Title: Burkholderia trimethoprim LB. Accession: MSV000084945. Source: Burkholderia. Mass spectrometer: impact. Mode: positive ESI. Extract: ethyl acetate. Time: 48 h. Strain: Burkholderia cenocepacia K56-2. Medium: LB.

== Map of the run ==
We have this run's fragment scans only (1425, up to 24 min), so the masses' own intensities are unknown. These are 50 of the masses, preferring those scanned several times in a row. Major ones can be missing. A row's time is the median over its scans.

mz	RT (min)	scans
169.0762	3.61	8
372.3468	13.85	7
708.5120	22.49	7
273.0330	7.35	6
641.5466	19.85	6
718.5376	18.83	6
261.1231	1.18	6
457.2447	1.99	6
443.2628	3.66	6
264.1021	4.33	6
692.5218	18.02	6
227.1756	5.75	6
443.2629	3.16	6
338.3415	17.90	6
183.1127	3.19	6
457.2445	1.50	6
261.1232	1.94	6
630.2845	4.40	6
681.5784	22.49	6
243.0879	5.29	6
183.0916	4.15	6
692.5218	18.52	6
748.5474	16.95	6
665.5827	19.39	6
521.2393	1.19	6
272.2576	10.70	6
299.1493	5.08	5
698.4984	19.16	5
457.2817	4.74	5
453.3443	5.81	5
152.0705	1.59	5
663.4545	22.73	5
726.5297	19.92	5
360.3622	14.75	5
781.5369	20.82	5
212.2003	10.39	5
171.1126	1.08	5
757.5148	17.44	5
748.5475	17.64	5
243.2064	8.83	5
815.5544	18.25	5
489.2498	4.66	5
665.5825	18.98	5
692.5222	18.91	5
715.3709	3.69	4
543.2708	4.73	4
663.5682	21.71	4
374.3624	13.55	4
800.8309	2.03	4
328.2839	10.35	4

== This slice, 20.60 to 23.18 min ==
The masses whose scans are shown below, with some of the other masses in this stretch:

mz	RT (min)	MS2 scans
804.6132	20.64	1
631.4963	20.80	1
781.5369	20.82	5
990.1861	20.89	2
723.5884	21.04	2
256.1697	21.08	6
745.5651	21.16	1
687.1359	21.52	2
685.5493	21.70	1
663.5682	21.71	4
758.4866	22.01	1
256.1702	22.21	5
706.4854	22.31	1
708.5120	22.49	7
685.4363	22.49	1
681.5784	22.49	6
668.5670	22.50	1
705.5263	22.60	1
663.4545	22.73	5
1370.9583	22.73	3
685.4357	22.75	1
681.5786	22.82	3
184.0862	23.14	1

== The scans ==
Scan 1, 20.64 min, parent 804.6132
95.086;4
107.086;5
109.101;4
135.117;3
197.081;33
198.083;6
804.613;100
By mass alone: 135.117 C10H15+, 109.101 C8H13+, 107.086 C8H11+, 95.086 C7H11+.

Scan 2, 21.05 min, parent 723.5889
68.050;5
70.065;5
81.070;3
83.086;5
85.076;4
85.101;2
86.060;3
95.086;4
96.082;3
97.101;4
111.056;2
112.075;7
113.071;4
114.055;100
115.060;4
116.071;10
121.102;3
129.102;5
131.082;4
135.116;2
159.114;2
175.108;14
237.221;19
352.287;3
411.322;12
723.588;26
By mass alone: 116.071 C5H10NO2+, 114.055 C5H8NO2+, 83.086 C6H11+, 70.065 C4H8N+, 68.050 C4H6N+. Ranked ion formulas (unconfirmed): C42H79N2O7+ 0.21.

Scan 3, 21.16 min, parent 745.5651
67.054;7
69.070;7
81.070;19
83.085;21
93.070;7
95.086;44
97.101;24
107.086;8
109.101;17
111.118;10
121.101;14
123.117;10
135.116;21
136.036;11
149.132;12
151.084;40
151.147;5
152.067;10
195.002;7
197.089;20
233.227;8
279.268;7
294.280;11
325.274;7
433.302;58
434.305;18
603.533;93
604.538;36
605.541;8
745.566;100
By mass alone: 151.147 C11H19+, 135.116 C10H15+, 123.117 C9H15+, 121.101 C9H13+, 111.118 C8H15+, 109.101 C8H13+, 107.086 C8H11+, 97.101 C7H13+, 95.086 C7H11+, 93.070 C7H9+, 83.085 C6H11+, 81.070 C6H9+, 69.070 C5H9+, 67.054 C5H7+.

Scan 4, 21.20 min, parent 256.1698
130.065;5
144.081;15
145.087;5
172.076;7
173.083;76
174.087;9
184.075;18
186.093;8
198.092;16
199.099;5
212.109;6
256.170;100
Composition C17H22NO+; not identified further. (p = 1.00). Class: Quinolines and derivatives.
Peak assignments: 130.065 = C9H8N+; 144.081 = C10H10N+; 172.076 = C11H10NO+ (C6H12 lost); 173.083 = C11H11NO+•; 184.075 = C12H10NO+ (C5H12 lost); 198.092 = C13H12NO+ (C4H10 lost); 256.170 = C17H22NO+ (precursor)

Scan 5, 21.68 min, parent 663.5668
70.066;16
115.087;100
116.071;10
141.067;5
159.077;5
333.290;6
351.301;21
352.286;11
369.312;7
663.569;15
Likely formula C40H74N2O5 ([M+H]+, ion C40H75N2O5+). (p = 0.93).
Peak assignments: 70.066 = C4H8N+; 115.087 = C5H11N2O+; 116.071 = C5H10NO2+; 141.067 = C6H9N2O2+; 159.077 = C6H11N2O3+; 333.290 = C21H37N2O+; 351.301 = C21H39N2O2+; 352.286 = C21H38NO3+; 369.312 = C21H41N2O3+; 663.569 = C40H75N2O5+ (precursor)
Chance of each structure for C40H74N2O5 [M+H]+: CCCCCCCC=CCCCCCCCC(=O)OC(C=CCCCCCCCC)CCCCCCC(=O)NC(CCCN)C(=O)O (8%); CCCCCC=CCC=CCCCCCCCC(=O)OC(CCCCCCCC)CCCCCCCC(=O)NC(CCCN)C(=O)O (4%); CCCCCC=CCC=CCCCCCCCCCCCC(=O)OC(CCCCCC)CCCCCC(=O)NC(CCCN)C(=O)O (3%); not listed (85%)

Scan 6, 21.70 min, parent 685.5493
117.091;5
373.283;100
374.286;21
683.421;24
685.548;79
Appears at about the same time as scan 5, and the two masses fit one molecule, C40H74N2O5, as [M+H]+ there and [M+Na]+ here. The ion is then C40H74N2NaO5+.
Peak assignments: 117.091 = C6H13O2+; 685.548 = C40H74N2NaO5+ (precursor)
Chance of each structure for C40H74N2O5 [M+Na]+: Cepaciamide A, CCCCCCCCCCCCCC(CC(=O)NC1CCCNC1=O)OC(=O)C(O)CCC1CC1CCCCCCCCCCCC (16%); CCCCCCCCCCCCCC(CC(=O)NC1CCCNC1=O)OC(=O)C(O)CCCCCCCCC1CC1CCCCCC (11%); not listed (73%)

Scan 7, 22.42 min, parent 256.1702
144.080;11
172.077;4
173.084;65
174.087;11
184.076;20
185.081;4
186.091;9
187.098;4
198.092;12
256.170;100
Ranked ion formulas (unconfirmed): C17H22NO+ 0.93. Top candidate: [M+H]+ of C17H21NO. Under C17H22NO+: assigned ions: 198.092 C13H12NO+, 186.091 C12H12NO+, 184.076 C12H10NO+, 144.080 C10H10N+.

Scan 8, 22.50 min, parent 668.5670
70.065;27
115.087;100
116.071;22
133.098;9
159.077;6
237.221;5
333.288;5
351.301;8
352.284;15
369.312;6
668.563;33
Likely formula C39H74N2O6 ([M+H]+, ion C39H75N2O6+). (p = 0.74) Class: Carboxylic acids and derivatives. What was isolated is the M+1 isotope of that ion.

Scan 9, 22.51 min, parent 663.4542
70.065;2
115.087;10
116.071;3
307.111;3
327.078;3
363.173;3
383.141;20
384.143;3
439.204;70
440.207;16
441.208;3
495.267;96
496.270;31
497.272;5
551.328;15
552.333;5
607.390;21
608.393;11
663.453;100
Putatively Tris(2,4-di-tert-butylphenyl)phosphate (C42H63O4P, [M+H]+): CC(C)(C)c1ccc(OP(=O)(Oc2ccc(C(C)(C)C)cc2C(C)(C)C)Oc2ccc(C(C)(C)C)cc2C(C)(C)C)c(C(C)(C)C)c1.
Peak assignments: 383.141 = C22H24O4P+; 439.204 = C26H32O4P+; 495.267 = C30H40O4P+; 551.328 = C34H48O4P+; 607.390 = C38H56O4P+ (C4H8 lost); 663.453 = C42H64O4P+ (precursor)

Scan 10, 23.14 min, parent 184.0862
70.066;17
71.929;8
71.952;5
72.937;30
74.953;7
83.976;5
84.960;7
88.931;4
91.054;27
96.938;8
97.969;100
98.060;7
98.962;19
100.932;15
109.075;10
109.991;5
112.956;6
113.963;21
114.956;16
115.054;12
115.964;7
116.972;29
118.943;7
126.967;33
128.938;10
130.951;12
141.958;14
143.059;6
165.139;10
By mass alone: 115.054 C9H7+, 91.054 C7H7+.

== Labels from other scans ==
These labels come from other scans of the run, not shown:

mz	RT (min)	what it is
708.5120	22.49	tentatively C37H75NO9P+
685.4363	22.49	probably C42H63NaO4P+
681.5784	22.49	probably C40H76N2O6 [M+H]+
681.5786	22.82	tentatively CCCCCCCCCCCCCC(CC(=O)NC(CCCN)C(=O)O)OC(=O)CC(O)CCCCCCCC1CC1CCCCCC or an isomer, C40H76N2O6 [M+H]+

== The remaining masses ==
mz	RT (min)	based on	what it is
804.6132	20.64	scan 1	unlabelled
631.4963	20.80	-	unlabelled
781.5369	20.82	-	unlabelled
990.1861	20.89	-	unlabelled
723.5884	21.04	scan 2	unlabelled
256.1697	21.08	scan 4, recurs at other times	C17H22NO+ (perhaps background, or a peak's tail)
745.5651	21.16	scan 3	unlabelled
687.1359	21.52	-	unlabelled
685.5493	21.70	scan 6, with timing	probably [M+Na]+ of the molecule that gives 663.5682 (C40H74N2O5)
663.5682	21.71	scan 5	probably C40H74N2O5 [M+H]+
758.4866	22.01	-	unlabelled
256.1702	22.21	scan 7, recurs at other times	unlabelled (perhaps background, or a peak's tail)
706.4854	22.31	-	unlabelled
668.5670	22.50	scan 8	perhaps an isotope peak of C39H75N2O6+
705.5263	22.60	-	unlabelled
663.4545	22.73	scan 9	putatively Tris(2,4-di-tert-butylphenyl)phosphate, C42H63O4P [M+H]+, usually a lab contaminant
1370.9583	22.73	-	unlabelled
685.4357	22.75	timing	probably [M+Na]+ of the molecule that gives 663.4545 (putatively Tris(2,4-di-tert-butylphenyl)phosphate), usually a lab contaminant
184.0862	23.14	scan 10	unlabelled

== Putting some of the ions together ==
- At 21.71 min, 2 masses probably come from one molecule, C40H74N2O5: 663.5682 [M+H]+ and 685.5493 [M+Na]+.
- At 22.73 min, 2 masses probably come from one molecule, putatively Tris(2,4-di-tert-butylphenyl)phosphate (C42H63O4P), usually a lab contaminant: 663.4545 [M+H]+ and 685.4357 [M+Na]+.